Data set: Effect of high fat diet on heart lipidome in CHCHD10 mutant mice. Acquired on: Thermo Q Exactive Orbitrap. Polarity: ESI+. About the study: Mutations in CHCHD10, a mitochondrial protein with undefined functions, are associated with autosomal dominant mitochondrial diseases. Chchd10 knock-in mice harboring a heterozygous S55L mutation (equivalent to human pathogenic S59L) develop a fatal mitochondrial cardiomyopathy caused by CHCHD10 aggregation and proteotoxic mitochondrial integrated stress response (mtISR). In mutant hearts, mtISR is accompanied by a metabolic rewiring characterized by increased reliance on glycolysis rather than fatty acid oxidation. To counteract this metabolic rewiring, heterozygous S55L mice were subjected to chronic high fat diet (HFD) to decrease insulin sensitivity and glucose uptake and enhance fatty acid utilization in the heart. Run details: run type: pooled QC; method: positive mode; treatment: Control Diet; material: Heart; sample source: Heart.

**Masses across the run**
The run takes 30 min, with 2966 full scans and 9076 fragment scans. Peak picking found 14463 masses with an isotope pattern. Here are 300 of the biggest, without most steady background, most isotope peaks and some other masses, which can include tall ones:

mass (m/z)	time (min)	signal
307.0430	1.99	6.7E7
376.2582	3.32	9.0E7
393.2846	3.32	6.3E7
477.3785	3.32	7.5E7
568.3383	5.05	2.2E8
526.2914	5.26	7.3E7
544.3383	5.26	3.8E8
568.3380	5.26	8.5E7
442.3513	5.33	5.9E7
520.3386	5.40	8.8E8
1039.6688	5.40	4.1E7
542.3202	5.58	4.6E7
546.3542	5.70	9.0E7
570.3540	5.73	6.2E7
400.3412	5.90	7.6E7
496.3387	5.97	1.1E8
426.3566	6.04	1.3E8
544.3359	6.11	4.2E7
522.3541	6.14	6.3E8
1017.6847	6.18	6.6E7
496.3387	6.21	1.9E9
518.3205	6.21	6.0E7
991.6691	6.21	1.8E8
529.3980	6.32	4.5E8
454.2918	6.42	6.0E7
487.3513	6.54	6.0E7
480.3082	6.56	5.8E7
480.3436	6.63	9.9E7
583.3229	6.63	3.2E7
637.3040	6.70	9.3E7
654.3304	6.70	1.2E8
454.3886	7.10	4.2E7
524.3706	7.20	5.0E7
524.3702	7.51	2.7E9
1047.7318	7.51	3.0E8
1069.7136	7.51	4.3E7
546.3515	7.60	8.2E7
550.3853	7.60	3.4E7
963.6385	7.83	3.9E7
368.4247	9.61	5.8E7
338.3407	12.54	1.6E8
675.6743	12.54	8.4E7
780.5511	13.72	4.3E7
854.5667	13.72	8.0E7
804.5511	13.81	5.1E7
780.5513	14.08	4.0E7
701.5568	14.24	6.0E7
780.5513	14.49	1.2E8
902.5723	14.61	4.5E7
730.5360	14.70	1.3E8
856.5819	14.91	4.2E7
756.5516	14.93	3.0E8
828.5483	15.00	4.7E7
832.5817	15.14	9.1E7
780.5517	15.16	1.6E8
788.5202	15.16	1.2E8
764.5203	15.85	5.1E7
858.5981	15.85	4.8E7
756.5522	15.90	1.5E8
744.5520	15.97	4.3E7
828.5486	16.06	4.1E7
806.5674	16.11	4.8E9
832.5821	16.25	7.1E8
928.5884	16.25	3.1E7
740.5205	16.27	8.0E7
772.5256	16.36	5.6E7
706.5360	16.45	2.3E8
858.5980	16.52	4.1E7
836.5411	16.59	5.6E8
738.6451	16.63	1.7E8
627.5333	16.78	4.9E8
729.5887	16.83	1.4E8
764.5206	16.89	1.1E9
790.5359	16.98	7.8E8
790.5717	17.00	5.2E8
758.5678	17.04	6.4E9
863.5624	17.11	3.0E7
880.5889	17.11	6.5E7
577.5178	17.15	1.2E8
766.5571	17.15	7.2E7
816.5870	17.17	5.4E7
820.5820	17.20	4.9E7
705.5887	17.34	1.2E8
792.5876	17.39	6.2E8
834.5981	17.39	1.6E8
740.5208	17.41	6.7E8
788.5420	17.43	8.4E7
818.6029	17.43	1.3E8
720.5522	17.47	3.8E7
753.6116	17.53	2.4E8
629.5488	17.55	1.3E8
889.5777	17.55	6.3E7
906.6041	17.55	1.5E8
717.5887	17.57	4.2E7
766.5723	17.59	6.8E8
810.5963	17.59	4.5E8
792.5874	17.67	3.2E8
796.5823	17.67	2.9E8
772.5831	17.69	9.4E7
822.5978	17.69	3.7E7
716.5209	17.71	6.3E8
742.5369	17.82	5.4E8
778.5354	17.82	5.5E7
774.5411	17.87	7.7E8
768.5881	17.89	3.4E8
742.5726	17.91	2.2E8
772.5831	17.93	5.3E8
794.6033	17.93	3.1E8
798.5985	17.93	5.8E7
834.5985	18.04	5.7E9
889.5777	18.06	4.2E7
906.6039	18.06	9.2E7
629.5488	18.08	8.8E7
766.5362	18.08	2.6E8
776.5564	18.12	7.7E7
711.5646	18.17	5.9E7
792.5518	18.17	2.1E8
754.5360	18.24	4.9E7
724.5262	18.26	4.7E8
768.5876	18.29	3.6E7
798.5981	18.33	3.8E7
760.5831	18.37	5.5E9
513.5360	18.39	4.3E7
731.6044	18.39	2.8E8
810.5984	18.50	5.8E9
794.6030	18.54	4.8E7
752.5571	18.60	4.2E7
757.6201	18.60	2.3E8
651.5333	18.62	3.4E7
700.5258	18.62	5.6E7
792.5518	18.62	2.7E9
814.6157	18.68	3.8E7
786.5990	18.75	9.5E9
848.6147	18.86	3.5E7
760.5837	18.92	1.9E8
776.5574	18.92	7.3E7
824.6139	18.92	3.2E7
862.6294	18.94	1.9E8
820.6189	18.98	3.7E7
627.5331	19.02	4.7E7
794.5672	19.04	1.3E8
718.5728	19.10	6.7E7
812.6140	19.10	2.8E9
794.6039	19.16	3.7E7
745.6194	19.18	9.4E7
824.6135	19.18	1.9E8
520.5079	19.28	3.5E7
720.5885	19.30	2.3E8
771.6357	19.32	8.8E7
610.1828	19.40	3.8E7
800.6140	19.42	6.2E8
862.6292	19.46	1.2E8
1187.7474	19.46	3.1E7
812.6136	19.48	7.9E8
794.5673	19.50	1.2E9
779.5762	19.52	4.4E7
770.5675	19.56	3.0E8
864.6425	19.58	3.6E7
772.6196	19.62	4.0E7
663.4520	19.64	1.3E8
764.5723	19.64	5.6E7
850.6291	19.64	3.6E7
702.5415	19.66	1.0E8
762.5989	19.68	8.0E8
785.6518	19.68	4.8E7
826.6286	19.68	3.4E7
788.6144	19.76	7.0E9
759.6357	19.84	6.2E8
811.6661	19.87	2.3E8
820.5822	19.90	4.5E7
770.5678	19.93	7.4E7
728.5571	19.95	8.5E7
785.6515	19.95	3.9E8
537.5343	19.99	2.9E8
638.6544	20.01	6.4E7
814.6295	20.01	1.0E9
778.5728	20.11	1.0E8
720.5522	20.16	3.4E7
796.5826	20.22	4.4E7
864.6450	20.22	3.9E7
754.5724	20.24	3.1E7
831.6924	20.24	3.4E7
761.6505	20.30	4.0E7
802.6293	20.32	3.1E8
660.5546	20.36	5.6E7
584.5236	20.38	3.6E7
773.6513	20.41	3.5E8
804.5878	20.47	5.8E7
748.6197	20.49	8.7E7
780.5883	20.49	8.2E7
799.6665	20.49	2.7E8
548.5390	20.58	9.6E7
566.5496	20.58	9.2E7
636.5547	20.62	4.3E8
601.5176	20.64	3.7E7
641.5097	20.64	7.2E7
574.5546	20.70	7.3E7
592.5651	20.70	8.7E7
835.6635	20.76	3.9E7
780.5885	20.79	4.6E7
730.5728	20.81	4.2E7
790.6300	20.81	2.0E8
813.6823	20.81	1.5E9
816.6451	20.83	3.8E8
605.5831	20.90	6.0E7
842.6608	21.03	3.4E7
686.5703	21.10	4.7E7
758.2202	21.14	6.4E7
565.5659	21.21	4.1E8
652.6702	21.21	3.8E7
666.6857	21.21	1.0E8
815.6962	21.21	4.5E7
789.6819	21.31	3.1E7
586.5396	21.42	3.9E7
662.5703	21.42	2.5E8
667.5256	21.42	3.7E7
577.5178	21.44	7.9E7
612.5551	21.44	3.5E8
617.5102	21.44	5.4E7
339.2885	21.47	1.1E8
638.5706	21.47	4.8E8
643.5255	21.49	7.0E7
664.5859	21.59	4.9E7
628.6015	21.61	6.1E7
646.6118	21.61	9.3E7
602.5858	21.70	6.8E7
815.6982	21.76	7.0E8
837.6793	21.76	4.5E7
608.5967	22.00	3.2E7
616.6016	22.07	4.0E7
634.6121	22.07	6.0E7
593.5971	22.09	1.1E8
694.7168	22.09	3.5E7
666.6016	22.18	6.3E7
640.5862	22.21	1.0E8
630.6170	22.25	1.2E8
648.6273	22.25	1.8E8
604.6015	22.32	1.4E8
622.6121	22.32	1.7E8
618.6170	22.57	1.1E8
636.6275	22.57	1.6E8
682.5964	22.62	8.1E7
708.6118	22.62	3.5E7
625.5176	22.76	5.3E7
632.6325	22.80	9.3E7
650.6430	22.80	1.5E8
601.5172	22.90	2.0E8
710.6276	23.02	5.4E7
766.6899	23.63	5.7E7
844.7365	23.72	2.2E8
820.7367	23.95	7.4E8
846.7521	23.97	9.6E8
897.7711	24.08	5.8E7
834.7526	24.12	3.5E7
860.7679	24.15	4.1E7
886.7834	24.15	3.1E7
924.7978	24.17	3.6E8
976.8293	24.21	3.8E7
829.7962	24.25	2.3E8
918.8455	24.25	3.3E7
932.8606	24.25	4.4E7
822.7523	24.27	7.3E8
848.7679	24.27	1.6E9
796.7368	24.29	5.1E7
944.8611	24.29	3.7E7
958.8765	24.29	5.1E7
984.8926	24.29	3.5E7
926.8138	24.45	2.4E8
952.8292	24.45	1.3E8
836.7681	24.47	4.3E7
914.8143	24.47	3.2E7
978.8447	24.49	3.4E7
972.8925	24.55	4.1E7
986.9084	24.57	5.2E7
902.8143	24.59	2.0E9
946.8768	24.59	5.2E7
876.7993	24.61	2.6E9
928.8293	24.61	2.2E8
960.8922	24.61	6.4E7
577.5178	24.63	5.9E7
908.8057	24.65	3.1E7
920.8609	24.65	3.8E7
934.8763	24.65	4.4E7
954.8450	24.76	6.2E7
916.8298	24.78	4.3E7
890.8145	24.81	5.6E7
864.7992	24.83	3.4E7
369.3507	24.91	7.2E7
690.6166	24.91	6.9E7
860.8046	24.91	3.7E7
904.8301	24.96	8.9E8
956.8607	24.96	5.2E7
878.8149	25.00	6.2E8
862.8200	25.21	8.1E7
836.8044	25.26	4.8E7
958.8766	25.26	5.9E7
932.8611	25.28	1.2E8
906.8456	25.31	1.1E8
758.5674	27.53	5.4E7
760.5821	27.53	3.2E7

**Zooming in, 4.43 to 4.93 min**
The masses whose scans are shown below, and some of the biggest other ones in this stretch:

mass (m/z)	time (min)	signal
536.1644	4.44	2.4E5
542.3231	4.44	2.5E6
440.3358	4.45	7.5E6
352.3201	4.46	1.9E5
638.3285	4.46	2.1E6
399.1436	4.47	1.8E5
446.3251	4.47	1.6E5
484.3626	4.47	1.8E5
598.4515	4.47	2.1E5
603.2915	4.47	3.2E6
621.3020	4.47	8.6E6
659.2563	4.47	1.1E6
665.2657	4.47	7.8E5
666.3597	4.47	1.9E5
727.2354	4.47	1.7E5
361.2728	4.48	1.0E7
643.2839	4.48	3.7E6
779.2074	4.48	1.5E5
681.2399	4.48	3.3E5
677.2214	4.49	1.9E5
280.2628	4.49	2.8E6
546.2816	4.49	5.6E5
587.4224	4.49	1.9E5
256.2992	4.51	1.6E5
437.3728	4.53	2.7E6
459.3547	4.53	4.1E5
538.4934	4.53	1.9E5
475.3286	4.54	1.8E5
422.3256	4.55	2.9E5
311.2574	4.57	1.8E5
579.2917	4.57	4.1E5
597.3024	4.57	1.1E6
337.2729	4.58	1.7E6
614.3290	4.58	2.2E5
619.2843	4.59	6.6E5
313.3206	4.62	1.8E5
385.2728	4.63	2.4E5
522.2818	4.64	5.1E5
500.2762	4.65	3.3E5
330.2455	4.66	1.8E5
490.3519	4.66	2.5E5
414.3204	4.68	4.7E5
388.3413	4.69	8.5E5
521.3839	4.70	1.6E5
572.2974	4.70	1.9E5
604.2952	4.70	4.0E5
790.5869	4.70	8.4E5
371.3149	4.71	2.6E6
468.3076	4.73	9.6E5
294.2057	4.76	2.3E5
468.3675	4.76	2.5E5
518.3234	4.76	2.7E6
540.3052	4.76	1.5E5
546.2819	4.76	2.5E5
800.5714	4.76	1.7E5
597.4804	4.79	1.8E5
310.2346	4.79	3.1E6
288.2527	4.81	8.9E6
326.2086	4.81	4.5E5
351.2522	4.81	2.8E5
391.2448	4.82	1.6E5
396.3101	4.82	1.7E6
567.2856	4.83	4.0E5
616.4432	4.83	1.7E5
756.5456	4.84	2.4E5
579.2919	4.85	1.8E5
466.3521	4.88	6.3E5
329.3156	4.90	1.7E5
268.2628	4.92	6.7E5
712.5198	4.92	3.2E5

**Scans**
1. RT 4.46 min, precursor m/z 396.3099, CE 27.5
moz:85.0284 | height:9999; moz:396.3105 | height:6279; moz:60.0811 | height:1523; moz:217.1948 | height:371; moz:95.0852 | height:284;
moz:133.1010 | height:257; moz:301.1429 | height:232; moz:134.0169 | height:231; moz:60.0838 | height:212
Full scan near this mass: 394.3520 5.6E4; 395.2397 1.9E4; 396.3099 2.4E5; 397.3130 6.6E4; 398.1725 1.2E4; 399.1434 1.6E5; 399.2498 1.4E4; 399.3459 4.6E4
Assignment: Ion formula C23H42NO4+; adduct and structure open. Estimated probability 1.00. Class: Fatty Acyls.
Peak assignments: 60.0811 = C3H10N+ | 85.0284 = C4H5O2+ | 396.3105 = C23H42NO4+ (precursor)

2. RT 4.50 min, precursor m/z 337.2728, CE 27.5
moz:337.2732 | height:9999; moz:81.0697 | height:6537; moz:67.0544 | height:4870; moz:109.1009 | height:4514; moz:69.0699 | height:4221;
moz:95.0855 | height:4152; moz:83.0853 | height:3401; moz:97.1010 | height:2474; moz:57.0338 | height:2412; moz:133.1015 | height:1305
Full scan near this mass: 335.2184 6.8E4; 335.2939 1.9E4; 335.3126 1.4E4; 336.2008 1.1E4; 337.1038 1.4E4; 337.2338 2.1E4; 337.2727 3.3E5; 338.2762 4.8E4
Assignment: Ion formula C21H37O3+; adduct and structure open. Estimated probability 1.00.
Peak assignments: 57.0338 = C3H5O+ | 67.0544 = C5H7+ | 69.0699 = C5H9+ | 81.0697 = C6H9+ | 83.0853 = C6H11+ | 95.0855 = C7H11+ | 97.1010 = C7H13+ | 109.1009 = C8H13+ | 133.1015 = C10H13+ | 337.2732 = C21H37O3+ (precursor)

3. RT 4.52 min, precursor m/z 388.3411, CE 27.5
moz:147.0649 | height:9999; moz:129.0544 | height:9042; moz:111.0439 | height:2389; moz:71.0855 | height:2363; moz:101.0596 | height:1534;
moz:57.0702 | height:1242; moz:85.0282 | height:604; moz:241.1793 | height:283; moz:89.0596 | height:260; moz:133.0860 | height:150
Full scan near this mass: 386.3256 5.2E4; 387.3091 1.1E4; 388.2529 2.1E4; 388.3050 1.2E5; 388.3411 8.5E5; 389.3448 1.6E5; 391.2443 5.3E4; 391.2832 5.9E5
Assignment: Ion formula C22H46NO4+; adduct and structure open. Estimated probability 1.00. Class: Fatty Acyls.
Peak assignments: 57.0702 = C4H9+ | 71.0855 = C5H11+ | 85.0282 = C4H5O2+ | 101.0596 = C5H9O2+ | 111.0439 = C6H7O2+ | 129.0544 = C6H9O3+ | 147.0649 = C6H11O4+

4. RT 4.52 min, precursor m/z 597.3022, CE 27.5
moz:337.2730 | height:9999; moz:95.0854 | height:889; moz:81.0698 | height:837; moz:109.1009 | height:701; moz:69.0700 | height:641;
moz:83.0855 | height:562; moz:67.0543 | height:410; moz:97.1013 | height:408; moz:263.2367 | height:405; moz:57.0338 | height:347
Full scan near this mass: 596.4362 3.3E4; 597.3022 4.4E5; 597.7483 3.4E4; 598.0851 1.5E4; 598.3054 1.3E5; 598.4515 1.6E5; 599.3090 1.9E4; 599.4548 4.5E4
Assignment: Tentatively the lipid LPI 18:2 (C27H49O12P, [M+H]+). Estimated probability 0.65.
Peak assignments: 67.0543 = C5H7+ | 69.0700 = C5H9+ | 81.0698 = C6H9+ | 83.0855 = C6H11+ | 95.0854 = C7H11+ | 97.1013 = C7H13+ | 109.1009 = C8H13+ | 263.2367 = C18H31O+ | 337.2730 = C21H37O3+

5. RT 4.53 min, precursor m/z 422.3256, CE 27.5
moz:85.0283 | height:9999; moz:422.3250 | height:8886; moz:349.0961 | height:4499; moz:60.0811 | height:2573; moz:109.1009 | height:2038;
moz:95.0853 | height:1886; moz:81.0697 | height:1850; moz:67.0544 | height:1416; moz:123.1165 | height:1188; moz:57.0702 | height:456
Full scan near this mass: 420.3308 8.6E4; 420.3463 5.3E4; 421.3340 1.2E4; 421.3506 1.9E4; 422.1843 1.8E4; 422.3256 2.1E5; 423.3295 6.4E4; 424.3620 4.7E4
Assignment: Ion formula C25H44NO4+; adduct and structure open. Estimated probability 1.00. Class: Fatty Acyls.
Peak assignments: 57.0702 = C4H9+ | 60.0811 = C3H10N+ | 67.0544 = C5H7+ | 81.0697 = C6H9+ | 85.0283 = C4H5O2+ | 95.0853 = C7H11+ | 109.1009 = C8H13+ | 123.1165 = C9H15+ | 422.3250 = C25H44NO4+ (precursor)

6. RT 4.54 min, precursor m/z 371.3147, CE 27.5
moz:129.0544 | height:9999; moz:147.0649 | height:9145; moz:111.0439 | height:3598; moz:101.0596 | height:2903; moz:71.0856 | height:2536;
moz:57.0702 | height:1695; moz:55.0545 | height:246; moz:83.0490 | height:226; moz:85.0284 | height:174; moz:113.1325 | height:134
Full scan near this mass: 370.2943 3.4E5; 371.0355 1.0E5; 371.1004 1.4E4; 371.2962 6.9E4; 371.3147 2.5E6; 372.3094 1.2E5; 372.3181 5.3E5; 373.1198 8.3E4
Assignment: Level 2: Di(2-ethylhexyl) adipate | C22H42O4 | [M+H]+ | C(CC)(CCCC)COC(=O)CCCCC(=O)OCC(CC)CCCC. (Lipids and lipid-like molecules / Fatty Acyls).
Peak assignments: 55.0545 = C4H7+ | 57.0702 = C4H9+ (*CCCC) | 71.0856 = C5H11+ | 101.0596 = C5H9O2+ | 111.0439 = C6H7O2+ | 129.0544 = C6H9O3+ | 147.0649 = C6H11O4+

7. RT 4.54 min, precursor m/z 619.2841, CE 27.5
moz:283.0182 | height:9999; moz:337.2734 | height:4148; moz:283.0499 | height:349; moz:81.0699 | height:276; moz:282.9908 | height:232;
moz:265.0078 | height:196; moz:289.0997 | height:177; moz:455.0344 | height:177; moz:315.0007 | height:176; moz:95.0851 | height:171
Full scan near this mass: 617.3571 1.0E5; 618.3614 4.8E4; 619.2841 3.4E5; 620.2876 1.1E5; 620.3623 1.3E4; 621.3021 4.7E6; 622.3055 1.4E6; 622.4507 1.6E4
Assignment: Comes out with scan 4, and together they fit one molecule, C27H49O12P, as [M+H]+ there and [M+Na]+ here. Probably LPI 18:2, C27H49O12P, as [M+Na]+. A better scan would help confirm this. Estimated probability 0.86.
Peak assignments: 283.0182 = C6H13NaO9P+ | 337.2734 = C21H37O3+

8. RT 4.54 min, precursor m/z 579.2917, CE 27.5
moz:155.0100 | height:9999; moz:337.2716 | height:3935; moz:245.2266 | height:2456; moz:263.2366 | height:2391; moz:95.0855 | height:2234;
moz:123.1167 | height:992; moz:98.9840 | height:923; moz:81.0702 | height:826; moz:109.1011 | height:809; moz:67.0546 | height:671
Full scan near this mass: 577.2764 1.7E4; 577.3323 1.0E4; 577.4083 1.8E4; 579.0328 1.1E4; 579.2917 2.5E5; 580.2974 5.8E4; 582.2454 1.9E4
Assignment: Comes out with scan 4, and the two masses fit one molecule, C27H49O12P, as [M+H]+ there and [M+H-H2O]+ here. That would make the ion C27H48O11P+.
Peak assignments: 67.0546 = C5H7+ | 81.0702 = C6H9+ | 95.0855 = C7H11+ | 98.9840 = H4O4P+ | 109.1011 = C8H13+ | 123.1167 = C9H15+ | 155.0100 = C3H8O5P+ | 245.2266 = C18H29+ | 263.2366 = C18H31O+

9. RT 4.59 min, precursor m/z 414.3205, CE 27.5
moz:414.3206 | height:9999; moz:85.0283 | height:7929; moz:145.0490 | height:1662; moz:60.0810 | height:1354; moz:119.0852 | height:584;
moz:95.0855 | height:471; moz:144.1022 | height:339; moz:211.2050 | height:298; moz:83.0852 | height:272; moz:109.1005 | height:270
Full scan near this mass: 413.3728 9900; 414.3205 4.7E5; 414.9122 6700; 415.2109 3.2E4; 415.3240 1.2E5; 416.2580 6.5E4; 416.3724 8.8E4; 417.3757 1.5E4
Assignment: Lipid: CAR 16:1;O (C23H43NO5, [M+H]+). The places of the oxygens and of any double bond are not determined.
Peak assignments: 60.0810 = C3H10N+ | 85.0283 = C4H5O2+ | 95.0855 = C7H11+ | 119.0852 = C9H11+ | 144.1022 = C7H14NO2+ | 145.0490 = C6H9O4+ | 414.3206 = C23H44NO5+ (precursor)

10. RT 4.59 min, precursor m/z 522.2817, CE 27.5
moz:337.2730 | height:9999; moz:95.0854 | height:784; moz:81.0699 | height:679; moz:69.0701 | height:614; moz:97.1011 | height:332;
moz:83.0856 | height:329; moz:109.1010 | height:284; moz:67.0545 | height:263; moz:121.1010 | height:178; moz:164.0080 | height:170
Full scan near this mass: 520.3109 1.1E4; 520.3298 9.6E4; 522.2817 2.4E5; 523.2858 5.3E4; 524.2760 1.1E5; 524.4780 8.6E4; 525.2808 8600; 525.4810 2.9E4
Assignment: Ion formula C24H45NO9P+; adduct and structure open. Estimated probability 1.00. Class: Glycerophospholipids.
Peak assignments: 69.0701 = C5H9+ | 81.0699 = C6H9+ | 95.0854 = C7H11+ | 337.2730 = C21H37O3+

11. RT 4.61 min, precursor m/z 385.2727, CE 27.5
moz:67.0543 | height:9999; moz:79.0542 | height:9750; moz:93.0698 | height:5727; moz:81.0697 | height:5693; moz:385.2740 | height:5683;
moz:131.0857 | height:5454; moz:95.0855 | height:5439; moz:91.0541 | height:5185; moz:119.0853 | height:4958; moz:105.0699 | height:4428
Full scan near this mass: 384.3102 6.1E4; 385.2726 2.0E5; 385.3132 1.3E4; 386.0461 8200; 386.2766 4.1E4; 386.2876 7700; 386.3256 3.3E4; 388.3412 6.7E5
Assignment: Ion formula C25H37O3+; adduct and structure open. May be an in-source fragment. Estimated probability 0.99.
Peak assignments: 67.0543 = C5H7+ | 79.0542 = C6H7+ | 81.0697 = C6H9+ | 91.0541 = C7H7+ | 93.0698 = C7H9+ | 95.0855 = C7H11+ | 105.0699 = C8H9+ | 119.0853 = C9H11+ | 131.0857 = C10H11+ | 385.2740 = C25H37O3+ (precursor)

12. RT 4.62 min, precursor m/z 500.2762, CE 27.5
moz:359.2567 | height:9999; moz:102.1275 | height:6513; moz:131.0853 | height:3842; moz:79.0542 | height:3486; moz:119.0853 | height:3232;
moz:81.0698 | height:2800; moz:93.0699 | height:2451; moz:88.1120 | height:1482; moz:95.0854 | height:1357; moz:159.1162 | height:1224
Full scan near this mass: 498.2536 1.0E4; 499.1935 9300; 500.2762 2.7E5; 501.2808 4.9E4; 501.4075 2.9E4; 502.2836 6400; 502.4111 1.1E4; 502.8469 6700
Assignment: LPE 20:5, C25H42NO7P, [M+H]+; lysophosphatidylethanolamine by its class-specific fragments.
Peak assignments: 79.0542 = C6H7+ | 81.0698 = C6H9+ | 88.1120 = C5H14N+ | 93.0699 = C7H9+ | 95.0854 = C7H11+ | 102.1275 = C6H16N+ | 119.0853 = C9H11+ | 131.0853 = C10H11+ | 159.1162 = C12H15+ | 359.2567 = C23H35O3+

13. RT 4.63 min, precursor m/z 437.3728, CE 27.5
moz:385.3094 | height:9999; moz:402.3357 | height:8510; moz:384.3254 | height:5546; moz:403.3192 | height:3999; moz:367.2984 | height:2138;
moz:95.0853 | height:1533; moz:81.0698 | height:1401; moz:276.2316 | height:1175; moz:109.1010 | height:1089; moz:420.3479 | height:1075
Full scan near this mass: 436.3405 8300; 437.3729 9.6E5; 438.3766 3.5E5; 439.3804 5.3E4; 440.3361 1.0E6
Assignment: Precursor loses H2O + NH3 to 402.3357. Tentative formulas, best first: C26H49N2O3+ 0.93. If right, neutral C26H48N2O3, [M+H]+. If C26H49N2O3+: fragments: 420.3479 C26H46NO3+, 402.3357 C26H44NO2+, 384.3254 C26H42NO+, 276.2316 C18H30NO+, 109.1010 C8H13+, 95.0853 C7H11+, 81.0698 C6H9+. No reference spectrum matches.

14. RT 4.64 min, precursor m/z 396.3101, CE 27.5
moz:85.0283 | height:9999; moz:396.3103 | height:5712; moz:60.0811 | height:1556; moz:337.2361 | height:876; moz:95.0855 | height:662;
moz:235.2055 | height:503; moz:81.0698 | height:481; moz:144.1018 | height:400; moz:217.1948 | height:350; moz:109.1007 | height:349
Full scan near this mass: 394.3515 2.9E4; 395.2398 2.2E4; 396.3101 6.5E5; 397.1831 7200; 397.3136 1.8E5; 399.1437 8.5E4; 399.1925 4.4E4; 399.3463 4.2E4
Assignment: acylcarnitine; CAR 16:2; C23H41NO4; [M+H]+.
Peak assignments: 60.0811 = C3H10N+ | 81.0698 = C6H9+ | 85.0283 = C4H5O2+ | 95.0855 = C7H11+ | 235.2055 = C16H27O+ | 337.2361 = C20H33O4+ | 396.3103 = C23H42NO4+ (precursor)

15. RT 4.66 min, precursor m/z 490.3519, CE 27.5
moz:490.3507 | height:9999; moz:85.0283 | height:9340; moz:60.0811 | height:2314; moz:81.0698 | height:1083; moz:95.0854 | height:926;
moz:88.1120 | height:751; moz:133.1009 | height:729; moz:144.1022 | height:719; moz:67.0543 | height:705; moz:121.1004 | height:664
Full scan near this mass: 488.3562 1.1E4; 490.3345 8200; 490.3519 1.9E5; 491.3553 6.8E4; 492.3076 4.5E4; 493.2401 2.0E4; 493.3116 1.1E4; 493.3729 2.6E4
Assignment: Ion formula C29H48NO5+; adduct and structure open. Estimated probability 1.00. Class: Fatty Acyls.
Peak assignments: 60.0811 = C3H10N+ | 67.0543 = C5H7+ | 81.0698 = C6H9+ | 85.0283 = C4H5O2+ | 88.1120 = C5H14N+ | 95.0854 = C7H11+ | 121.1004 = C9H13+ | 133.1009 = C10H13+ | 144.1022 = C7H14NO2+ | 490.3507 = C29H48NO5+ (precursor)

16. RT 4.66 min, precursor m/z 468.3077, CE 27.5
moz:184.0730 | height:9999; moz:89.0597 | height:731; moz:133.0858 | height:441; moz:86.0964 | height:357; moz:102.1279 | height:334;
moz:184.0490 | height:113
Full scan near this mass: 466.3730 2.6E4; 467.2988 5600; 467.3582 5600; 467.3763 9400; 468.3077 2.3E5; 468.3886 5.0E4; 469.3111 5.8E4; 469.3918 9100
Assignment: Ion formula C22H47NO7P+; adduct and structure open. Estimated probability 1.00. Class: Glycerophospholipids.
Peak assignments: 89.0597 = C4H9O2+ | 133.0858 = C6H13O3+

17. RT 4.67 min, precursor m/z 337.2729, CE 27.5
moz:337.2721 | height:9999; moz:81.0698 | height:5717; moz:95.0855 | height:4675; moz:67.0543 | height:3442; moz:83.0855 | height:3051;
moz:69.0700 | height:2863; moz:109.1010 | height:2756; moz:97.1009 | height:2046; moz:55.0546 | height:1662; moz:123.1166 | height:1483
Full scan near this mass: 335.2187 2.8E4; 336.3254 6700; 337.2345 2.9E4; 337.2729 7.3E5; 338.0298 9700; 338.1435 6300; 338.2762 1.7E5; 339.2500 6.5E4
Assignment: Ion formula C21H37O3+; adduct and structure open. Estimated probability 1.00.
Peak assignments: 55.0546 = C4H7+ | 67.0543 = C5H7+ | 69.0700 = C5H9+ | 81.0698 = C6H9+ | 83.0855 = C6H11+ | 95.0855 = C7H11+ | 97.1009 = C7H13+ | 109.1010 = C8H13+ | 123.1166 = C9H15+ | 337.2721 = C21H37O3+ (precursor)

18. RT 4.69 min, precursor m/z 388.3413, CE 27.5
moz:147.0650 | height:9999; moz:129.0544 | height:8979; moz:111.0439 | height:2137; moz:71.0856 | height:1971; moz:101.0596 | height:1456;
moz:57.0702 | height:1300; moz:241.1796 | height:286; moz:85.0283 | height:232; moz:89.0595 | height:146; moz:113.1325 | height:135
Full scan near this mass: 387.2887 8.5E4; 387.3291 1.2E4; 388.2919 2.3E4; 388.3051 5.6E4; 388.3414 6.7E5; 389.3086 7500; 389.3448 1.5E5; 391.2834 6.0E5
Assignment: Ion formula C22H46NO4+; adduct and structure open. Estimated probability 1.00. Class: Fatty Acyls.
Peak assignments: 57.0702 = C4H9+ | 71.0856 = C5H11+ | 101.0596 = C5H9O2+ | 111.0439 = C6H7O2+ | 129.0544 = C6H9O3+ | 147.0650 = C6H11O4+

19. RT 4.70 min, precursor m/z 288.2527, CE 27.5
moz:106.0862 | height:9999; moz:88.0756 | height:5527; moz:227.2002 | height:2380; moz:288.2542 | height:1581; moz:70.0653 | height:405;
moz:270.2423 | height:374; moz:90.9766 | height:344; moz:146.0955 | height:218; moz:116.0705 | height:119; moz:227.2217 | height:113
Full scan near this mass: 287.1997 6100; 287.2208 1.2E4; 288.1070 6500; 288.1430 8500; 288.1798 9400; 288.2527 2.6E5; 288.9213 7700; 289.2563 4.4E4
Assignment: Putatively Lauryl diethanolamide (C16H33NO3, [M+H]+): CCCCCCCCCCCC(=O)N(CCO)CCO Chain, branch and double-bond positions are not determined. (Lipids and lipid-like molecules > Fatty Acyls).
Peak assignments: 70.0653 = C4H8N+ | 88.0756 = C4H10NO+ | 106.0862 = C4H12NO2+ | 227.2002 = C14H27O2+ | 270.2423 = C16H32NO2+ | 288.2542 = C16H34NO3+ (precursor)

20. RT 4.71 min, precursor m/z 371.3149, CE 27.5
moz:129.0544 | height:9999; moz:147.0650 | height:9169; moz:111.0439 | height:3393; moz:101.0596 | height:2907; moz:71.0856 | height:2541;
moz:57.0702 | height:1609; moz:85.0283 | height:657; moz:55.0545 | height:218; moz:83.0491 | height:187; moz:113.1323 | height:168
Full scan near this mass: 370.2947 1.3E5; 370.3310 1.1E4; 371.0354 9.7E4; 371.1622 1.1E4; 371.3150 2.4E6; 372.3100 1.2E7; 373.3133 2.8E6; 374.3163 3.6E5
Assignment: Putatively Di(2-ethylhexyl) adipate (C22H42O4, [M+H]+): CCCCC(CC)COC(=O)CCCCC(=O)OCC(CC)CCCC Isomers are not excluded. Belongs to Lipids and lipid-like molecules > Fatty Acyls.
Peak assignments: 55.0545 = C4H7+ | 57.0702 = C4H9+ (*CCCC) | 71.0856 = C5H11+ | 101.0596 = C5H9O2+ | 111.0439 = C6H7O2+ | 129.0544 = C6H9O3+ | 147.0650 = C6H11O4+

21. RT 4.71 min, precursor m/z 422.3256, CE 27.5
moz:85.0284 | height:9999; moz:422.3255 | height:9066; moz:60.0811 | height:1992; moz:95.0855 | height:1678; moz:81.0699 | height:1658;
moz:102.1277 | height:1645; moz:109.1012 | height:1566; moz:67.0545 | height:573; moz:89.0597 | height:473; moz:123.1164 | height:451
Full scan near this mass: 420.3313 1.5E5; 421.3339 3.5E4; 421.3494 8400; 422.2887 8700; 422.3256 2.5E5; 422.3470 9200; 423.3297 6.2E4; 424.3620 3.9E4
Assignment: Ion formula C25H44NO4+; adduct and structure open. Estimated probability 1.00. Class: Fatty Acyls.
Peak assignments: 60.0811 = C3H10N+ | 67.0545 = C5H7+ | 81.0699 = C6H9+ | 85.0284 = C4H5O2+ | 95.0855 = C7H11+ | 102.1277 = C6H16N+ | 109.1012 = C8H13+ | 123.1164 = C9H15+ | 422.3255 = C25H44NO4+ (precursor)

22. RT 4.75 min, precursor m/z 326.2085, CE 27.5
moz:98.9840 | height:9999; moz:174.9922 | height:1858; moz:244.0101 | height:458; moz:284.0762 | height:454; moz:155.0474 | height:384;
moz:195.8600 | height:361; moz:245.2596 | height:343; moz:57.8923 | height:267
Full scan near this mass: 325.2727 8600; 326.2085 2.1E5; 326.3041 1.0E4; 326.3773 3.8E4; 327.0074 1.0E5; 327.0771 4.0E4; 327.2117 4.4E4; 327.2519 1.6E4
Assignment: Appears at about the same time as scan 19, and the two masses fit one molecule, C16H33NO3, as [M+H]+ there and [M+K]+ here. [M+K]+ of C16H33NO3: Lauryl diethanolamide, CCCCCCCCCCCC(=O)N(CCO)CCO, or an isomer much like it. Estimated probability 0.92. Class: Fatty Acyls. This ion alone may not settle the call.
Peak assignments: 98.9840 = C2H4KO2+

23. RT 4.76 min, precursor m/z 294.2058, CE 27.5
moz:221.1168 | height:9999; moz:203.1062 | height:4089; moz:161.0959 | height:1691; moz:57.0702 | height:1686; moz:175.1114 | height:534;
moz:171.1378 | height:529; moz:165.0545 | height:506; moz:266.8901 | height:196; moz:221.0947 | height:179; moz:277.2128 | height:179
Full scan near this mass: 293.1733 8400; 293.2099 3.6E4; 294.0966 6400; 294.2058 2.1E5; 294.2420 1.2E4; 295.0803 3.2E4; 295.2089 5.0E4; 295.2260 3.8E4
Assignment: Ion formula C17H28NO3+; adduct and structure open. Estimated probability 1.00. Class: Benzene and substituted derivatives.
Peak assignments: 57.0702 = C4H9+ | 161.0959 = C11H13O+ | 165.0545 = C9H9O3+ | 171.1378 = C10H19O2+ | 175.1114 = C12H15O+ | 221.1168 = C13H17O3+

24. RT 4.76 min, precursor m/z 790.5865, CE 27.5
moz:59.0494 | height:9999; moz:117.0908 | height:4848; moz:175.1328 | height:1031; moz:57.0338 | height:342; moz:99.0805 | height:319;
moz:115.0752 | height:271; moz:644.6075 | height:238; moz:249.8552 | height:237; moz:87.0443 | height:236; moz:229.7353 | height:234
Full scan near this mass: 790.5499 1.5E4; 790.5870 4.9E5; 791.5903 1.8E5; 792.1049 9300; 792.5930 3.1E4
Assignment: Likely CC(O)COC(C)COC(C)COC(C)COC(C)COC(C)COC(C)COC(C)COC(C)COC(C)COC(C)COC(C)COC(C)CO (C39H80O14, [M+NH4]+). Estimated probability 0.76. Class: Organooxygen compounds.
Ranked candidates for C39H80O14 [M+NH4]+: CC(O)COC(C)COC(C)COC(C)COC(C)COC(C)COC(C)COC(C)COC(C)COC(C)COC(C)COC(C)COC(C)CO 76% | not listed 24%
Peak assignments: 59.0494 = C3H7O+ | 117.0908 = C6H13O2+ | 175.1328 = C9H19O3+

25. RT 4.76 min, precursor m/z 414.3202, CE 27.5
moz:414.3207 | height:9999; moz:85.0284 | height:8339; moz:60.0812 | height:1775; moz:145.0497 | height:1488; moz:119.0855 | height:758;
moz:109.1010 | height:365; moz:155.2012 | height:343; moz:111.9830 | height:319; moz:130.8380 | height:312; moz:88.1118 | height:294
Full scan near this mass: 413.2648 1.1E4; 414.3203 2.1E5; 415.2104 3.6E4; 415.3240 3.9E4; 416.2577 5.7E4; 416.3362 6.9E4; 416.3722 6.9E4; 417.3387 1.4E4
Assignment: Fragments are those of a acylcarnitine. Mass fits CAR 16:1;O, C23H43NO5, as [M+H]+.
Peak assignments: 60.0812 = C3H10N+ | 85.0284 = C4H5O2+ | 109.1010 = C8H13+ | 119.0855 = C9H11+ | 145.0497 = C6H9O4+ | 414.3207 = C23H44NO5+ (precursor)

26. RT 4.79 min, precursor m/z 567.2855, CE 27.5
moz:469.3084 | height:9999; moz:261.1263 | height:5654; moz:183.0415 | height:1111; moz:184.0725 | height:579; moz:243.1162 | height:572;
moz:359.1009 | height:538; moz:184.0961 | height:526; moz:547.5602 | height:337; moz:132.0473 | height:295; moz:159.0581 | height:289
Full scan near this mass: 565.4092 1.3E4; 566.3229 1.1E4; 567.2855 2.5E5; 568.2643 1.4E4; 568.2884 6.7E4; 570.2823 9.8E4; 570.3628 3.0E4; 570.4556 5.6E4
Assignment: C25H48N2O8PS+; most likely C25H47N2O8PS as [M+H]+. No structure assigned. Estimated probability 0.98. Class: Carboxylic acids and derivatives.
Peak assignments: 183.0415 = C5H12O5P+ | 184.0961 = C9H14NO3+ | 469.3084 = C25H45N2O4S+

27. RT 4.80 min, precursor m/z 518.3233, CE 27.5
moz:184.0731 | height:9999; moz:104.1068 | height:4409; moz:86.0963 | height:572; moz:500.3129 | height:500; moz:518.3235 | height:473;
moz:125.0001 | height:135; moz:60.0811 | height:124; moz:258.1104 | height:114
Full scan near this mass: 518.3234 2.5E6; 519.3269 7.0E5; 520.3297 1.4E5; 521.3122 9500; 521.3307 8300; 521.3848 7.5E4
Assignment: [M+H]+ of LPC 18:3, C26H48NO7P (rule-based lipid annotation).
Peak assignments: 86.0963 = C5H12N+ | 104.1068 = C5H14NO+ | 500.3129 = C26H47NO6P+ | 518.3235 = C26H49NO7P+ (precursor)

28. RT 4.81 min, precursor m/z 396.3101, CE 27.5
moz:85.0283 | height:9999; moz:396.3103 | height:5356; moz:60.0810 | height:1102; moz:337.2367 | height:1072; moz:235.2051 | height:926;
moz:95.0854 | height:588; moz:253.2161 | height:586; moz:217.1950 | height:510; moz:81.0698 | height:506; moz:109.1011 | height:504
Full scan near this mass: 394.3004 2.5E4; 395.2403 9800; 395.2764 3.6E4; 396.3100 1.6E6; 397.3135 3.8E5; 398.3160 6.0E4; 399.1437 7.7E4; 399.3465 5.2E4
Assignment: Lipid: CAR 16:2 (C23H41NO4, [M+H]+). The chain is known only by its carbons and double bonds.
Peak assignments: 60.0810 = C3H10N+ | 81.0698 = C6H9+ | 85.0283 = C4H5O2+ | 95.0854 = C7H11+ | 109.1011 = C8H13+ | 217.1950 = C16H25+ | 235.2051 = C16H27O+ | 253.2161 = C16H29O2+ | 337.2367 = C20H33O4+ | 396.3103 = C23H42NO4+ (precursor)

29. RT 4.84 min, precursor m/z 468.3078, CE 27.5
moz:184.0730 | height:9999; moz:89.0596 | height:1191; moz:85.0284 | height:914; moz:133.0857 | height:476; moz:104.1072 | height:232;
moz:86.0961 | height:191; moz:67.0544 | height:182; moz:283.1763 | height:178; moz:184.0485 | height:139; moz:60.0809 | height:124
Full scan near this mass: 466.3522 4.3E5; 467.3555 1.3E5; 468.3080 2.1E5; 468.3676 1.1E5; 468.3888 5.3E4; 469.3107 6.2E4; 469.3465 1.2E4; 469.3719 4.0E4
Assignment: Lipid: LPC 14:0 (C22H46NO7P, [M+H]+). The spectrum gives chain length, not branching or attachment site.
Peak assignments: 85.0284 = C4H5O2+ | 89.0596 = C4H9O2+ | 133.0857 = C6H13O3+

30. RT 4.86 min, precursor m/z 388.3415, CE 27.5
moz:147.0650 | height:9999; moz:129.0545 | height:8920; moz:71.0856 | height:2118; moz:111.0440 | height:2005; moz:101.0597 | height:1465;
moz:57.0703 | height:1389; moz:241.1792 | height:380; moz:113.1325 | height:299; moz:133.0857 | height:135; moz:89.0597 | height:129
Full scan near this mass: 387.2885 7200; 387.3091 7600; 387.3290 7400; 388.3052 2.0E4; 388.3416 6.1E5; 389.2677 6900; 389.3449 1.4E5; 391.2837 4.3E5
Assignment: Ion formula C22H46NO4+; adduct and structure open. Estimated probability 1.00. Class: Fatty Acyls.
Peak assignments: 57.0703 = C4H9+ | 71.0856 = C5H11+ | 101.0597 = C5H9O2+ | 111.0440 = C6H7O2+ | 129.0545 = C6H9O3+ | 147.0650 = C6H11O4+

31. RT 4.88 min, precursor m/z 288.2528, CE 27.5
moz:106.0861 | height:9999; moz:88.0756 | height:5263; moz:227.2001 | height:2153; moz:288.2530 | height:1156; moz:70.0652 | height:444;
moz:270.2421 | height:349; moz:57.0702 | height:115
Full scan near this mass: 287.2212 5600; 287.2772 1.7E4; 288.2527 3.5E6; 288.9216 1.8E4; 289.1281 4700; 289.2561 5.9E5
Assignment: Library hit: Lauryl diethanolamide; C16H33NO3; [M+H]+; CCCCCCCCCCCC(=O)N(CCO)CCO. The spectrum does not place double bonds or branches. Class: Lipids and lipid-like molecules > Fatty Acyls.
Peak assignments: 70.0652 = C4H8N+ | 88.0756 = C4H10NO+ | 106.0861 = C4H12NO2+ | 227.2001 = C14H27O2+ | 270.2421 = C16H32NO2+ | 288.2530 = C16H34NO3+ (precursor)

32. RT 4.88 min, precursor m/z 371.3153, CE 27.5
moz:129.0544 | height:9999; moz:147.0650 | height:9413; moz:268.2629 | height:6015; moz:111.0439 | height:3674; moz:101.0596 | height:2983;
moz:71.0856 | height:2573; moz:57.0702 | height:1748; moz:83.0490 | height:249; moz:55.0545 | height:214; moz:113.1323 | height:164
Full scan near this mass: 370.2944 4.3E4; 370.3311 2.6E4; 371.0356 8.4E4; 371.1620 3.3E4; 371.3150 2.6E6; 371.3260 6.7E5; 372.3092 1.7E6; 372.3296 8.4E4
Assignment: Likely Di(2-ethylhexyl) adipate, CCCCC(CC)COC(=O)CCCCC(=O)OCC(CC)CCCC (C22H42O4, [M+H]+). Estimated probability 0.84. Class: Fatty Acyls.
Ranked candidates for C22H42O4 [M+H]+: Di(2-ethylhexyl) adipate, CCCCC(CC)COC(=O)CCCCC(=O)OCC(CC)CCCC 84% | Dioctyl adipate, CCCCCCCCOC(=O)CCCCC(=O)OCCCCCCCC 5% | not listed 11%
Peak assignments: 57.0702 = C4H9+ (*CCCC) | 71.0856 = C5H11+ | 101.0596 = C5H9O2+ | 111.0439 = C6H7O2+ | 129.0544 = C6H9O3+ | 147.0650 = C6H11O4+

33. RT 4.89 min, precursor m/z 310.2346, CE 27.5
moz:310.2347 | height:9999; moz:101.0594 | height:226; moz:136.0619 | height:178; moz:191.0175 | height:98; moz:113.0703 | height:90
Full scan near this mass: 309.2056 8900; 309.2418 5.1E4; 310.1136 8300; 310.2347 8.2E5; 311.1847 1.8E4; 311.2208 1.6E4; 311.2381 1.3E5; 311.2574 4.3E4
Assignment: Appears at about the same time as scan 19, and together they fit one molecule, C16H33NO3, as [M+H]+ there and [M+Na]+ here. The ion is then C16H33NNaO3+.

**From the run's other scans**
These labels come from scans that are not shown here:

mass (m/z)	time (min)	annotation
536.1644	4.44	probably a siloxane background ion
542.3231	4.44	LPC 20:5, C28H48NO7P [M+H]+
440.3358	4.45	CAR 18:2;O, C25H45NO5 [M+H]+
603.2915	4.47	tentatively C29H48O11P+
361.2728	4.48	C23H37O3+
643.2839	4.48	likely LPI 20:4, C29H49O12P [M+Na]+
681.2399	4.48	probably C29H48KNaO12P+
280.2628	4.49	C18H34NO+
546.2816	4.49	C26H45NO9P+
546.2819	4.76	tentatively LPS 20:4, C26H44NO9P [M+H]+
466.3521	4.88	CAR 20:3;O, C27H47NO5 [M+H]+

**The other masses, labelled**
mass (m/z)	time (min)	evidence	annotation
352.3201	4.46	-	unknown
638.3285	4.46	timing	probably [M+NH4]+ of the molecule that gives 643.2839 (likely LPI 20:4)
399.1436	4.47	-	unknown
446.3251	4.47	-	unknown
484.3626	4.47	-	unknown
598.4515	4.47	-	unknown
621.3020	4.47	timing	probably [M+H]+ of the molecule that gives 643.2839 (likely LPI 20:4)
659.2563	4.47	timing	probably [M+K]+ of the molecule that gives 643.2839 (likely LPI 20:4)
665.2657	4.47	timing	probably [M+2Na-H]+ of the molecule that gives 643.2839 (likely LPI 20:4)
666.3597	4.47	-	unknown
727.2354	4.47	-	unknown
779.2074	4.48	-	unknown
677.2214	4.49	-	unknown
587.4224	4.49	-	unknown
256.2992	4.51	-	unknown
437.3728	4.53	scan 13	unknown
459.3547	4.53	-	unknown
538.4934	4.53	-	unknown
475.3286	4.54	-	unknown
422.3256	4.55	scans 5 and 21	C25H44NO4+
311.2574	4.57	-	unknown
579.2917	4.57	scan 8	tentatively C27H48O11P+
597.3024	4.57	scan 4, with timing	probably [M+H]+ of the molecule that gives 619.2843 (likely LPI 18:2)
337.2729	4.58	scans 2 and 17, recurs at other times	C21H37O3+ (perhaps background, or a peak's tail)
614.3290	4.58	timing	probably [M+NH4]+ of the molecule that gives 619.2843 (likely LPI 18:2)
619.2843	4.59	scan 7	likely LPI 18:2, C27H49O12P [M+Na]+
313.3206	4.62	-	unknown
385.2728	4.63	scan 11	C25H37O3+
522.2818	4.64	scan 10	C24H45NO9P+
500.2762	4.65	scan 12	LPE 20:5, C25H42NO7P [M+H]+
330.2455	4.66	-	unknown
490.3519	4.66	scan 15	C29H48NO5+
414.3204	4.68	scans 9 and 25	CAR 16:1;O, C23H43NO5 [M+H]+
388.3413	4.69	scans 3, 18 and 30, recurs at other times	C22H46NO4+ (perhaps background, or a peak's tail)
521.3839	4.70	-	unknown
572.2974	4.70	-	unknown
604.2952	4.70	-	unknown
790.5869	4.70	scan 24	likely CC(O)COC(C)COC(C)COC(C)COC(C)COC(C)COC(C)COC(C)COC(C)COC(C)COC(C)COC(C)COC(C)CO, C39H80O14 [M+NH4]+, usually a lab contaminant
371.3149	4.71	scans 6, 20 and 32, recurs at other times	putatively Di(2-ethylhexyl) adipate, C22H42O4 [M+H]+, usually a lab contaminant (perhaps background, or a peak's tail)
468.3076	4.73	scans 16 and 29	LPC 14:0, C22H46NO7P [M+H]+
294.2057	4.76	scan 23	C17H28NO3+
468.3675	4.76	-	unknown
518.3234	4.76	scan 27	LPC 18:3, C26H48NO7P [M+H]+
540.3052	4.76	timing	probably [M+Na]+ of the molecule that gives 518.3234 (LPC 18:3)
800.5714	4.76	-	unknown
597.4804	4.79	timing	probably [2M+Na]+ of the molecule that gives 288.2527 (putatively Lauryl diethanolamide or an isomer), usually a lab contaminant
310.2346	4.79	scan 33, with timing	probably [M+Na]+ of the molecule that gives 288.2527 (putatively Lauryl diethanolamide or an isomer), usually a lab contaminant
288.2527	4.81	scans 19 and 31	putatively Lauryl diethanolamide or an isomer, C16H33NO3 [M+H]+, usually a lab contaminant
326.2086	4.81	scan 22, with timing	probably [M+K]+ of the molecule that gives 288.2527 (putatively Lauryl diethanolamide or an isomer), usually a lab contaminant
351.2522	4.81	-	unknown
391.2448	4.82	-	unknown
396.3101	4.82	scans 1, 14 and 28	CAR 16:2, C23H41NO4 [M+H]+
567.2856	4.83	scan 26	probably C25H47N2O8PS [M+H]+
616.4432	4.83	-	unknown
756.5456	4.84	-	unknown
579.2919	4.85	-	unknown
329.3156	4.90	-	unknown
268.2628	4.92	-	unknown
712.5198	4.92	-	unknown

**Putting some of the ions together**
- At 4.48 min, 5 masses probably come from one molecule, likely LPI 20:4 (C29H49O12P): 643.2839 [M+Na]+, 621.3020 [M+H]+, 638.3285 [M+NH4]+, 659.2563 [M+K]+ and 665.2657 [M+2Na-H]+.
- At 4.59 min, 3 masses probably come from one molecule, likely LPI 18:2 (C27H49O12P): 619.2843 [M+Na]+, 597.3024 [M+H]+ and 614.3290 [M+NH4]+.
- At 4.76 min, 2 masses probably come from one molecule, LPC 18:3 (C26H48NO7P): 518.3234 [M+H]+ and 540.3052 [M+Na]+.
- At 4.81 min, 4 masses probably come from one molecule, putatively Lauryl diethanolamide or an isomer (C16H33NO3), usually a lab contaminant: 288.2527 [M+H]+, 310.2346 [M+Na]+, 326.2086 [M+K]+ and 597.4804 [2M+Na]+.